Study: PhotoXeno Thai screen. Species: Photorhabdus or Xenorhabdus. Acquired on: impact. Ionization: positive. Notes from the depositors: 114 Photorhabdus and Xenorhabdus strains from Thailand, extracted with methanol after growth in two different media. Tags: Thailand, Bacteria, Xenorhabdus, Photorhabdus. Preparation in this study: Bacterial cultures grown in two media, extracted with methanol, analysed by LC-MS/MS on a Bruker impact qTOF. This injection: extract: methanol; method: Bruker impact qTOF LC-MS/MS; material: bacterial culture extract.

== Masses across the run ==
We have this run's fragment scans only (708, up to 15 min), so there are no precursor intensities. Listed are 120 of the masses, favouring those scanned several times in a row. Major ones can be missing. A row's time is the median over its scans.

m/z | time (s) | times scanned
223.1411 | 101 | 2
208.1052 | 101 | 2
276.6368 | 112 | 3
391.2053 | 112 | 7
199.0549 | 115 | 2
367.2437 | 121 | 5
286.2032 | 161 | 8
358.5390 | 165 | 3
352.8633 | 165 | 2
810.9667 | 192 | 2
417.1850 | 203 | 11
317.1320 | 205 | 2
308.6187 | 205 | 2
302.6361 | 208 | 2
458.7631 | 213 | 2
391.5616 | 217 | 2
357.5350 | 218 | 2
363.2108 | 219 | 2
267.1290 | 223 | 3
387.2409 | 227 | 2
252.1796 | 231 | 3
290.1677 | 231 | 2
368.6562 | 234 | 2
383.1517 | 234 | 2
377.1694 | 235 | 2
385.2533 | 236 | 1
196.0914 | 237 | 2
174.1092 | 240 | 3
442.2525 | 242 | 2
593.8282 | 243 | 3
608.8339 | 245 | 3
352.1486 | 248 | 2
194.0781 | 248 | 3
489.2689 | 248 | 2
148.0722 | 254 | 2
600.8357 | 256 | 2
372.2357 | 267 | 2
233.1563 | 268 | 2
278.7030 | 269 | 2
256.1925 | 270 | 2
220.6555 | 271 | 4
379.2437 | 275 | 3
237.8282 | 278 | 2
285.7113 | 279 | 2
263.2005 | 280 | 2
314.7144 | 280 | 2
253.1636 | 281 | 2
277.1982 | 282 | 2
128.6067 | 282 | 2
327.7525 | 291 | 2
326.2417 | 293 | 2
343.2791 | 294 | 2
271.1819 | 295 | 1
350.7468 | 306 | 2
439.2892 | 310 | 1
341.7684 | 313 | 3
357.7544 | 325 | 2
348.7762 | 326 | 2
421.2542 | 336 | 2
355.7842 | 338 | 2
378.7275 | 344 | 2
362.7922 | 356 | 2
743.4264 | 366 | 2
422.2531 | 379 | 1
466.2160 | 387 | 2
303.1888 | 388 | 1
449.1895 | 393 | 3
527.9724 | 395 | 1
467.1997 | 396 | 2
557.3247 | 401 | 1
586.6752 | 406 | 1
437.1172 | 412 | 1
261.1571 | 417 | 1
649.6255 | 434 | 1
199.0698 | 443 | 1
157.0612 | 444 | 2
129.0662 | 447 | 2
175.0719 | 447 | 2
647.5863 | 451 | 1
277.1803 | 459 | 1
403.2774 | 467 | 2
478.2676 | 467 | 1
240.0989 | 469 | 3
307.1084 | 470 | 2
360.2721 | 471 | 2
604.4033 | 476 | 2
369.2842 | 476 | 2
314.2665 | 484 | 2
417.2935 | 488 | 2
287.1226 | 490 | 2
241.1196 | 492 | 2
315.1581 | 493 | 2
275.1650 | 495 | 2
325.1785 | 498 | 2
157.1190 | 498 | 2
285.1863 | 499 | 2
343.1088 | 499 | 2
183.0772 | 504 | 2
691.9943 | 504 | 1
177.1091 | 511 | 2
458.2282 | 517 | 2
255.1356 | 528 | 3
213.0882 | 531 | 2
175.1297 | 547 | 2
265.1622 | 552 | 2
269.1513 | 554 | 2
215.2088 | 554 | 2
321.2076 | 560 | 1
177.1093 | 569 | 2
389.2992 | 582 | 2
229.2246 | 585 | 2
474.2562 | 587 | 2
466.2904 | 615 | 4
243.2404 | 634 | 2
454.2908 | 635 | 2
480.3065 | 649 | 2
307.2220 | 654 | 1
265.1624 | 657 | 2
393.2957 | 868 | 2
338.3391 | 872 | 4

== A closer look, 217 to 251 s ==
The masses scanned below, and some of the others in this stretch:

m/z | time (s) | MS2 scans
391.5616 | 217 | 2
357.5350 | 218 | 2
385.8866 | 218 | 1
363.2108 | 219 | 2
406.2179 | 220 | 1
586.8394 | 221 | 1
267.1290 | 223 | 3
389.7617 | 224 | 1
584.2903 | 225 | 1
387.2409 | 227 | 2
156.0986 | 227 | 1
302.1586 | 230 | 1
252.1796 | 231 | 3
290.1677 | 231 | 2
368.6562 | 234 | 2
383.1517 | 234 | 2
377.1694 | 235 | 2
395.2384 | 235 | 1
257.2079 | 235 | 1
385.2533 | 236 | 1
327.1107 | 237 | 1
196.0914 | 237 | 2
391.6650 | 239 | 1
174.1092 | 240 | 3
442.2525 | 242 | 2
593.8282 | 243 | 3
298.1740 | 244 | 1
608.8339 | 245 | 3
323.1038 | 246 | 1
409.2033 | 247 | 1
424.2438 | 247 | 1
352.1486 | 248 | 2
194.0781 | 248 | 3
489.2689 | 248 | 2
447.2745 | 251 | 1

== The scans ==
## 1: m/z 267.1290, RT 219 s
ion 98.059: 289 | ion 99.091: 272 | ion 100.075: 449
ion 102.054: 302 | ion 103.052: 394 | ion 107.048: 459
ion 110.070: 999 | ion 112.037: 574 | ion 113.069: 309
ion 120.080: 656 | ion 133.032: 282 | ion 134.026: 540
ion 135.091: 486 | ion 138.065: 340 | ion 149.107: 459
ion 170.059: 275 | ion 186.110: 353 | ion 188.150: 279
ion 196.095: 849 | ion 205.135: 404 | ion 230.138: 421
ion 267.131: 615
Fragments with one fitting formula: 102.054 C4H8NO2+, 99.091 C5H11N2+. No confident formula. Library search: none.

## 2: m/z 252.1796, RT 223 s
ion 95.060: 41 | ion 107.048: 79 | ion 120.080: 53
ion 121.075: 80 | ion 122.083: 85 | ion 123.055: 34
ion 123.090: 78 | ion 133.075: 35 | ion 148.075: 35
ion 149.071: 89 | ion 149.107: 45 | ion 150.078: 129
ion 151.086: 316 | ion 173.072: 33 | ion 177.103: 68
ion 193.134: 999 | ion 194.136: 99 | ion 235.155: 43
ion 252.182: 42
Likely formula C12H21N5O ([M+H]+, ion C12H22N5O+). A better scan would help confirm this. Estimated probability 0.72.
Ranked candidates for C12H21N5O [M+H]+:
- CC(C)C1C(=O)C(CCCNC(=N)N)=NC=C1N 0.15
- CCC(C)c1ncc(CCCNC(=N)N)[nH]c1=O (in silico) 0.06
- Arglecin, CC(C)Cc1ncc(CCCNC(=N)N)[nH]c1=O 0.05
- none of these 0.74
Fragment ions:
- m/z 95.060 C5H7N2+
- m/z 107.048 C7H7O+
- m/z 120.080 C8H10N+
- m/z 121.075 C7H9N2+
- m/z 123.090 C7H11N2+
- m/z 149.071 C8H9N2O+
- m/z 149.107 C9H13N2+
- m/z 151.086 C8H11N2O+
- m/z 177.103 C10H13N2O+
- m/z 193.134 C11H17N2O+
- m/z 235.155 C12H19N4O+
- m/z 252.182 C12H22N5O+ precursor

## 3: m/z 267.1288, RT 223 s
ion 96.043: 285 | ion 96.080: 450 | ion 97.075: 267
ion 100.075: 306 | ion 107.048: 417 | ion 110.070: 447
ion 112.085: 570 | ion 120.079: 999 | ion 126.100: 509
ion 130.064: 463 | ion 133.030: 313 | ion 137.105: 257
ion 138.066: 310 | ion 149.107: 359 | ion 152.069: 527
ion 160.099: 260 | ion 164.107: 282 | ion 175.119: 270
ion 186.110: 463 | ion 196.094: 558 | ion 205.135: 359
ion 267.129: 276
Ion formula probably C11H20N2NaO4+. Another ion of the same compound would help confirm this. Estimated probability 0.51.
Fragment ions:
- m/z 96.043 C5H6NO+
- m/z 96.080 C6H10N+
- m/z 97.075 C5H9N2+
- m/z 100.075 C5H10NO+
- m/z 107.048 C7H7O+
- m/z 149.107 C9H13N2+
- m/z 152.069 C8H10NO2+
- m/z 164.107 C10H14NO+
- m/z 175.119 C9H16N2Na+
- m/z 267.129 C11H20N2NaO4+ precursor

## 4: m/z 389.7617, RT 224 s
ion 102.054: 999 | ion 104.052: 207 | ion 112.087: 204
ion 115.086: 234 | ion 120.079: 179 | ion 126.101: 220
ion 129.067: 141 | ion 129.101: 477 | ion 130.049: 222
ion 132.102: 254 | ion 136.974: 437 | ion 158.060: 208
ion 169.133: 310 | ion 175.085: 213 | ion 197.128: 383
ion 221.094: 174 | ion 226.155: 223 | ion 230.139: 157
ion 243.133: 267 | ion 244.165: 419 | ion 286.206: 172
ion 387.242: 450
Fragments with one fitting formula: 115.086 C5H11N2O+, 102.054 C4H8NO2+. No confident formula. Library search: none.

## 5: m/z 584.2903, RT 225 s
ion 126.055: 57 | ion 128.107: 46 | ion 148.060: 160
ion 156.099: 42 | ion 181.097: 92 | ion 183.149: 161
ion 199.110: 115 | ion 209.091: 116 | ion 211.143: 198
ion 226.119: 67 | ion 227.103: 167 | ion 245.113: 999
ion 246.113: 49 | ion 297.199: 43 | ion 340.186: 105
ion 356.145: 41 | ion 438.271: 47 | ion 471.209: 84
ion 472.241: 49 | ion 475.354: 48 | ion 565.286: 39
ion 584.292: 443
Likely formula C26H41N5O10 ([M+H]+, ion C26H42N5O10+). Estimated probability 0.96.
Ranked candidates for C26H41N5O10 [M+H]+:
- CCC(C)C(N)C(=O)N1CCCC1C(=O)NC(CCC(=O)O)C(=O)N1CCCC1C(=O)NC(CCC(=O)O)C(=O)O (in silico) 0.10
- CC(C)CC(N)C(=O)N1CCCC1C(=O)NC(CCC(=O)O)C(=O)N1CCCC1C(=O)NC(CCC(=O)O)C(=O)O (in silico) 0.04
- none of these 0.86
Fragment ions:
- m/z 126.055 C6H8NO2+
- m/z 128.107 C7H14NO+
- m/z 181.097 C9H13N2O2+
- m/z 183.149 C10H19N2O+
- m/z 199.110 C14H15O+
- m/z 209.091 C10H13N2O3+
- m/z 211.143 C11H19N2O2+
- m/z 297.199 C12H29N2O6+
- m/z 356.145 C15H22N3O7+
- m/z 584.292 C26H42N5O10+ precursor

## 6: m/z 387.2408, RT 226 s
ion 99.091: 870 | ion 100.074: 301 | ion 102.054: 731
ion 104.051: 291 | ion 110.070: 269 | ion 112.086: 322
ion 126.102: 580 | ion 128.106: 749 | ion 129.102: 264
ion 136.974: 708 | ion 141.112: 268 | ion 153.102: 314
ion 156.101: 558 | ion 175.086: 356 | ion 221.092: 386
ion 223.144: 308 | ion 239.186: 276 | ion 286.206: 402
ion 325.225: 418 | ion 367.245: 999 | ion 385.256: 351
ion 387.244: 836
Fragments with one fitting formula: 102.054 C4H8NO2+, 99.091 C5H11N2+. No confident formula. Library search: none.

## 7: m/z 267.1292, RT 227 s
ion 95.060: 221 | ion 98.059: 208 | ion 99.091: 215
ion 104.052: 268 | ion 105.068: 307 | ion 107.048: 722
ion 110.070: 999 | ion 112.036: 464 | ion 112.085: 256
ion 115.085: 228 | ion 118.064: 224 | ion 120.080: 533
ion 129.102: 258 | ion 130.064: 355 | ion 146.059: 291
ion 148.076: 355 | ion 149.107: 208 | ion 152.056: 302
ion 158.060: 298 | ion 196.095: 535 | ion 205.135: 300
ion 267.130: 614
Ion formula probably C11H20N2NaO4+. Another ion of the same compound would help confirm this. Estimated probability 0.64.
Fragment ions:
- m/z 95.060 C5H7N2+
- m/z 99.091 C5H11N2+
- m/z 112.036 C3H7NNaO2+
- m/z 115.085 C5H11N2O+
- m/z 118.064 C8H8N+
- m/z 120.080 C8H10N+
- m/z 129.102 C6H13N2O+
- m/z 130.064 C9H8N+
- m/z 146.059 C9H8NO+
- m/z 148.076 C9H10NO+
- m/z 149.107 C9H13N2+
- m/z 158.060 C10H8NO+
- m/z 267.130 C11H20N2NaO4+ precursor

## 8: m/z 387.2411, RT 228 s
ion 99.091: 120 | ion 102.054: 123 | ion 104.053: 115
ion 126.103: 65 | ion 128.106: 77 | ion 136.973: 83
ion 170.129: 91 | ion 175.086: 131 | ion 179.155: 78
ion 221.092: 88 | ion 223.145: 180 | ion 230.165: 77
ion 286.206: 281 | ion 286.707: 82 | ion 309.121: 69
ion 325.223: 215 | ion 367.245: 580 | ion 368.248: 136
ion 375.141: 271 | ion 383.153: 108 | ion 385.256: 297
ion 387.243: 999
Fragments with one fitting formula: 102.054 C4H8NO2+, 99.091 C5H11N2+. No confident formula. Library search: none.

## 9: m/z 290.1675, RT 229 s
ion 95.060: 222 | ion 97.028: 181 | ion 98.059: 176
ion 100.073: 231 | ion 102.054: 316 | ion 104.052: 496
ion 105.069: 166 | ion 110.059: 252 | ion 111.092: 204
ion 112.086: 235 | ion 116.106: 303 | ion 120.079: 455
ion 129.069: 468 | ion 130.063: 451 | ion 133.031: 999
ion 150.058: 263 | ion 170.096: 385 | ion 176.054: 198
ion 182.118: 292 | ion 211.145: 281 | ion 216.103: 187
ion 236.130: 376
Fragments with one fitting formula: 111.092 C6H11N2+, 102.054 C4H8NO2+. No confident formula. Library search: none.

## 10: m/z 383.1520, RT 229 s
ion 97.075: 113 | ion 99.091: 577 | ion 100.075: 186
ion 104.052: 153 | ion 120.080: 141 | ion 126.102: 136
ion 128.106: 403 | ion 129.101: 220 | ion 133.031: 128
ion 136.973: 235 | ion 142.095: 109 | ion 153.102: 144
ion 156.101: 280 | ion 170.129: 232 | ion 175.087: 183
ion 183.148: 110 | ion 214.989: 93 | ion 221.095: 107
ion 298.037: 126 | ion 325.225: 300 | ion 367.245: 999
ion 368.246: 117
Fragments with one fitting formula: 99.091 C5H11N2+. No confident formula. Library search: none.

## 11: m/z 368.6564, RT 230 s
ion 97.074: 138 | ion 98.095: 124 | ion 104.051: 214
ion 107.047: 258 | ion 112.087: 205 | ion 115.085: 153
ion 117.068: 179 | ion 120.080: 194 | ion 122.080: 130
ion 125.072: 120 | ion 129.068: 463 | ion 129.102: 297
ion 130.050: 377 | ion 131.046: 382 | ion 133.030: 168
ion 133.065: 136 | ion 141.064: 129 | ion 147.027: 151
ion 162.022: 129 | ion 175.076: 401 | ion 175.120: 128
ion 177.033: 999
Fragments with one fitting formula: 122.080 C4H12NO3+, 115.085 C5H11N2O+, 98.095 C6H12N+. No confident formula. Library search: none.

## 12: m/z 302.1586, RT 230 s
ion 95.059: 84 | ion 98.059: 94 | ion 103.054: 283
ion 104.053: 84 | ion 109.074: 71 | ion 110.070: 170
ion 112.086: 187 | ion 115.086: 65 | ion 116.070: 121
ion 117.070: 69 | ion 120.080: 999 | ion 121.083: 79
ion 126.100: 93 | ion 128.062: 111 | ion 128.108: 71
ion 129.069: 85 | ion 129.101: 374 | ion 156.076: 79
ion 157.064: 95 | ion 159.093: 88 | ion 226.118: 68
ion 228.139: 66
Fragments with one fitting formula: 128.108 C7H14NO+, 116.070 C5H10NO2+, 115.086 C5H11N2O+. Formula candidates: C15H20N5O2+, score 0.43. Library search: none.

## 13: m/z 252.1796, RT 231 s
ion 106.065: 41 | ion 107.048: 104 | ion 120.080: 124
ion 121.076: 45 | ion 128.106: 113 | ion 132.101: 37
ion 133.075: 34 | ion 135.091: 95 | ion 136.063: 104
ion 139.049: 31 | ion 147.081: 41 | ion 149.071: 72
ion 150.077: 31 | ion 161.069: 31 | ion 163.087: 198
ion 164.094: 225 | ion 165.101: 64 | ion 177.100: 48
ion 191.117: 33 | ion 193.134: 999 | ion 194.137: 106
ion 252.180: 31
Likely formula C12H21N5O ([M+H]+, ion C12H22N5O+). A better scan would help confirm this. Estimated probability 0.90.
Ranked candidates for C12H21N5O [M+H]+:
- CC(C)C1C(=O)C(CCCNC(=N)N)=NC=C1N 0.17
- CCC(C)c1ncc(CCCNC(=N)N)[nH]c1=O (in silico) 0.07
- Arglecin, CC(C)Cc1ncc(CCCNC(=N)N)[nH]c1=O 0.05
- none of these 0.71
Fragment ions:
- m/z 106.065 C7H8N+
- m/z 107.048 C7H7O+
- m/z 120.080 C8H10N+
- m/z 121.076 C7H9N2+
- m/z 128.106 C7H14NO+
- m/z 135.091 C8H11N2+
- m/z 149.071 C8H9N2O+
- m/z 163.087 C9H11N2O+
- m/z 165.101 C9H13N2O+
- m/z 177.100 C10H13N2O+
- m/z 193.134 C11H17N2O+
- m/z 252.180 C12H22N5O+ precursor

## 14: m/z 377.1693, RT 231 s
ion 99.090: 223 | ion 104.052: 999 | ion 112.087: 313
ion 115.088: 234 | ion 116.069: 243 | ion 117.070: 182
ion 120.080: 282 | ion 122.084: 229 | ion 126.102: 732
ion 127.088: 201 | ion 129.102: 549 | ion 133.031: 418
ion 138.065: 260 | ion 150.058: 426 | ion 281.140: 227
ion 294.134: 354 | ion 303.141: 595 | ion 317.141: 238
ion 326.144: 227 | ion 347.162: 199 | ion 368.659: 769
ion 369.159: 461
Fragments with one fitting formula: 127.088 C6H11N2O+, 116.069 C5H10NO2+, 115.088 C5H11N2O+, 99.090 C5H11N2+. No confident formula. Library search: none.

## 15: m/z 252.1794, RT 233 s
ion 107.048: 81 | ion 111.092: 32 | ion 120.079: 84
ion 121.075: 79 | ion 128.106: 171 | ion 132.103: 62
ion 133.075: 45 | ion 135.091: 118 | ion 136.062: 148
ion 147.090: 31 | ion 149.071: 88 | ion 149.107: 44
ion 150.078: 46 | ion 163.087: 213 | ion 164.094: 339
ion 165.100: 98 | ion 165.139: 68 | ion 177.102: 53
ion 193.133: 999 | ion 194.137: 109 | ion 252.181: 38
Likely formula C12H21N5O ([M+H]+, ion C12H22N5O+). A better scan would help confirm this. Estimated probability 0.90.
Ranked candidates for C12H21N5O [M+H]+:
- CC(C)C1C(=O)C(CCCNC(=N)N)=NC=C1N 0.17
- CCC(C)c1ncc(CCCNC(=N)N)[nH]c1=O (in silico) 0.07
- Arglecin, CC(C)Cc1ncc(CCCNC(=N)N)[nH]c1=O 0.05
- none of these 0.71
Fragment ions:
- m/z 107.048 C7H7O+
- m/z 120.079 C8H10N+
- m/z 121.075 C7H9N2+
- m/z 128.106 C7H14NO+
- m/z 133.075 C8H9N2+
- m/z 135.091 C8H11N2+
- m/z 149.071 C8H9N2O+
- m/z 149.107 C9H13N2+
- m/z 163.087 C9H11N2O+
- m/z 165.139 C10H17N2+
- m/z 177.102 C10H13N2O+
- m/z 193.133 C11H17N2O+
- m/z 252.181 C12H22N5O+ precursor

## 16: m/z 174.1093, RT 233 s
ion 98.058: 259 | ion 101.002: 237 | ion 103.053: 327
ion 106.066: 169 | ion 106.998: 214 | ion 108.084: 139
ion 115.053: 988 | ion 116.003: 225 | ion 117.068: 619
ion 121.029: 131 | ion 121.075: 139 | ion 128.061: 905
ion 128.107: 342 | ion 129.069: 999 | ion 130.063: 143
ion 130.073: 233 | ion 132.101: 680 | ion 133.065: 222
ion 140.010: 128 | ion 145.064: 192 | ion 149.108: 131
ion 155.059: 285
The ion is C8H16NO3+. A better scan would help confirm this. Much of the strong signal is not assigned to this ion.

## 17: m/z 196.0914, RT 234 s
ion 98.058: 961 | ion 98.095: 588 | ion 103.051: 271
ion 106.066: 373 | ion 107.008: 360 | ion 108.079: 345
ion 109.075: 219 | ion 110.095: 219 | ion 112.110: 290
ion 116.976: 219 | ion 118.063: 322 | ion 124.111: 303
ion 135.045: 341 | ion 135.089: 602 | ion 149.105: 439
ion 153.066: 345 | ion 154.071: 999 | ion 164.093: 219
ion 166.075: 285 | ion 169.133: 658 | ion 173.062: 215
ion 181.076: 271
Ion formula probably C8H15NNaO3+. Another ion of the same compound would help confirm this. Much of the strong signal is not assigned to this ion.

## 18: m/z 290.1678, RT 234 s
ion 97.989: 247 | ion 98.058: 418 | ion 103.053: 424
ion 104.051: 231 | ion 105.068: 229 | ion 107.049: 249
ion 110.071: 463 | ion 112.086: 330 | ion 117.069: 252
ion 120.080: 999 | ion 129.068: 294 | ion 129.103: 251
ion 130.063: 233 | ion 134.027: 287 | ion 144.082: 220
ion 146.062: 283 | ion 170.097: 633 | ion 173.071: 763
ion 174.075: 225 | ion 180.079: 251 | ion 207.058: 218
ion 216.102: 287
No confident formula. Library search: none.

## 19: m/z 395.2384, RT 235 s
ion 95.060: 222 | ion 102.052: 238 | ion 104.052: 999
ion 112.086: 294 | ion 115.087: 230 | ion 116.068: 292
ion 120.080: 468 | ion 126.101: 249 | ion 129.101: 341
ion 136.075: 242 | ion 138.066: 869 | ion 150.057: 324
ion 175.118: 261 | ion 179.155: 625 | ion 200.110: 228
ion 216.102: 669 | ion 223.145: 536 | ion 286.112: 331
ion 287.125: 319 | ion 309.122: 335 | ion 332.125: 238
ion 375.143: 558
Fragments with one fitting formula: 116.068 C5H10NO2+, 115.087 C5H11N2O+. No confident formula. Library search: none.

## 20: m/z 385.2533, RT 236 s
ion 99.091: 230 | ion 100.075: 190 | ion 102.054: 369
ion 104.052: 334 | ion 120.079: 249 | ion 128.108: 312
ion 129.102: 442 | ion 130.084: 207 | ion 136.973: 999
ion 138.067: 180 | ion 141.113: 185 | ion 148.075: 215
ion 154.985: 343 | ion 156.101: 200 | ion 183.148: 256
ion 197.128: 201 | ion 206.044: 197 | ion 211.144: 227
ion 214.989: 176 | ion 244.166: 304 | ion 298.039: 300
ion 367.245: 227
Likely formula C17H32N6O4 ([M+H]+, ion C17H33N6O4+). Estimated probability 0.90. Likely class: Carboxylic acids and derivatives. A better scan would help confirm this.
Fragment ions:
- m/z 99.091 C5H11N2+
- m/z 100.075 C5H10NO+
- m/z 102.054 C4H8NO2+
- m/z 120.079 C8H10N+
- m/z 128.108 C7H14NO+
- m/z 129.102 C6H13N2O+
- m/z 141.113 C6H13N4+
- m/z 148.075 C9H10NO+
- m/z 156.101 C8H14NO2+
- m/z 183.148 C10H19N2O+
- m/z 197.128 C10H17N2O2+
- m/z 211.144 C11H19N2O2+
- m/z 367.245 C17H31N6O3+

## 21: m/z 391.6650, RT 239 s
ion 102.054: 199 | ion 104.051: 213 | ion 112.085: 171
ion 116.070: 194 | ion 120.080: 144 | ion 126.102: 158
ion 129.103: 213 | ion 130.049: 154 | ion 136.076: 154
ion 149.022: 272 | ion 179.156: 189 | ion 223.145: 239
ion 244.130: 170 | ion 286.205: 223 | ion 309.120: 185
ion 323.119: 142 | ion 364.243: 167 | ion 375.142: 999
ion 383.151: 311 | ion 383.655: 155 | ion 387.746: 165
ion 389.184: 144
Fragments with one fitting formula: 116.070 C5H10NO2+, 102.054 C4H8NO2+. No confident formula. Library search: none.

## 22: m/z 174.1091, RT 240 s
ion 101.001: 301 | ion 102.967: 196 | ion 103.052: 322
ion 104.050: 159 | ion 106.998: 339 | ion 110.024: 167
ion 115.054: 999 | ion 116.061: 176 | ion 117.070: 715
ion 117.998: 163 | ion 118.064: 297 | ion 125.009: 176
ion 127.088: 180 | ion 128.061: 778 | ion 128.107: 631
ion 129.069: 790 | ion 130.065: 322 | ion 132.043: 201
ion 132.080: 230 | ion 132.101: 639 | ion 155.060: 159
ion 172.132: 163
Ion formula probably C8H16NO3+. A better scan would help confirm this. Much of the strong signal is not assigned to this ion.

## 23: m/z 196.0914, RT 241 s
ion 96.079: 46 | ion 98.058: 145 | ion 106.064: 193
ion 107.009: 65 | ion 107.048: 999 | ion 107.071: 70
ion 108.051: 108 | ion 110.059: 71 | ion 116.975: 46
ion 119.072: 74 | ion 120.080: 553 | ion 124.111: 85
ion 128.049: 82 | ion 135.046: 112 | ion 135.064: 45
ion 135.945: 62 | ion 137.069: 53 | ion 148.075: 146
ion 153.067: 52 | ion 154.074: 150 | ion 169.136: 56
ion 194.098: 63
Ion formula probably C8H15NNaO3+. Another ion of the same compound would help confirm this. Estimated probability 0.54.
Fragment ions:
- m/z 106.064 C7H8N+
- m/z 107.009 C4H4NaO2+
- m/z 107.048 C7H7O+
- m/z 107.071 C4H11O3+
- m/z 120.080 C8H10N+

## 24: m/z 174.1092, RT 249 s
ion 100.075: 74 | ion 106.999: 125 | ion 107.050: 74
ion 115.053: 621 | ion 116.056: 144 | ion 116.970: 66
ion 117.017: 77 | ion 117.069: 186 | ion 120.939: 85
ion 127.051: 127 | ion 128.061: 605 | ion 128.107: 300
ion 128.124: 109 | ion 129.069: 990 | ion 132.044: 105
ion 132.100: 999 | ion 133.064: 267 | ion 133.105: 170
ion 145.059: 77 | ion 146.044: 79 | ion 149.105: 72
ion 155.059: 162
Ion formula probably C8H16NO3+. A better scan would help confirm this. Much of the strong signal is not assigned to this ion.

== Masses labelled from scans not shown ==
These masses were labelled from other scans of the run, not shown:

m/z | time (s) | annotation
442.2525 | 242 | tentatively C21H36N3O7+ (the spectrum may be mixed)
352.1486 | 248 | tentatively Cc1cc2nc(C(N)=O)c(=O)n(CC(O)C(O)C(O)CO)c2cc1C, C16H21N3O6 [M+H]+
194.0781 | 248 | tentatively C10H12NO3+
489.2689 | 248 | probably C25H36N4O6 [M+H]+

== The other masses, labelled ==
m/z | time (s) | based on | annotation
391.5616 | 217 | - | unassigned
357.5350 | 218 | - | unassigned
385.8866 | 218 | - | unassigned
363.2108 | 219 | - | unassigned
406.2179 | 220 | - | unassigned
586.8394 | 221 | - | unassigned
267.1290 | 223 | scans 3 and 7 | tentatively C11H20N2NaO4+
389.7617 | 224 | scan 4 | unassigned
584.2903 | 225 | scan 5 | probably C26H41N5O10 [M+H]+
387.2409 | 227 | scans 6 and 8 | unassigned
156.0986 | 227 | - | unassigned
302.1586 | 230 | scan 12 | unassigned
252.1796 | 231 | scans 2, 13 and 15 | probably C12H21N5O [M+H]+
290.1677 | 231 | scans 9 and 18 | unassigned
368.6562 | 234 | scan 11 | unassigned
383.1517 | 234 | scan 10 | unassigned
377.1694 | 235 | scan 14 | unassigned
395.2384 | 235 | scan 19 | unassigned
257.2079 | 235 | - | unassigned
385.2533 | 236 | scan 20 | probably C17H32N6O4 [M+H]+
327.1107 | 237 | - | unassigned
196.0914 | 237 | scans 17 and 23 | tentatively C8H15NNaO3+ (the spectrum may be mixed)
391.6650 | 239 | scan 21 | unassigned
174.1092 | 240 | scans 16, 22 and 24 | probably C8H16NO3+ (the spectrum may be mixed)
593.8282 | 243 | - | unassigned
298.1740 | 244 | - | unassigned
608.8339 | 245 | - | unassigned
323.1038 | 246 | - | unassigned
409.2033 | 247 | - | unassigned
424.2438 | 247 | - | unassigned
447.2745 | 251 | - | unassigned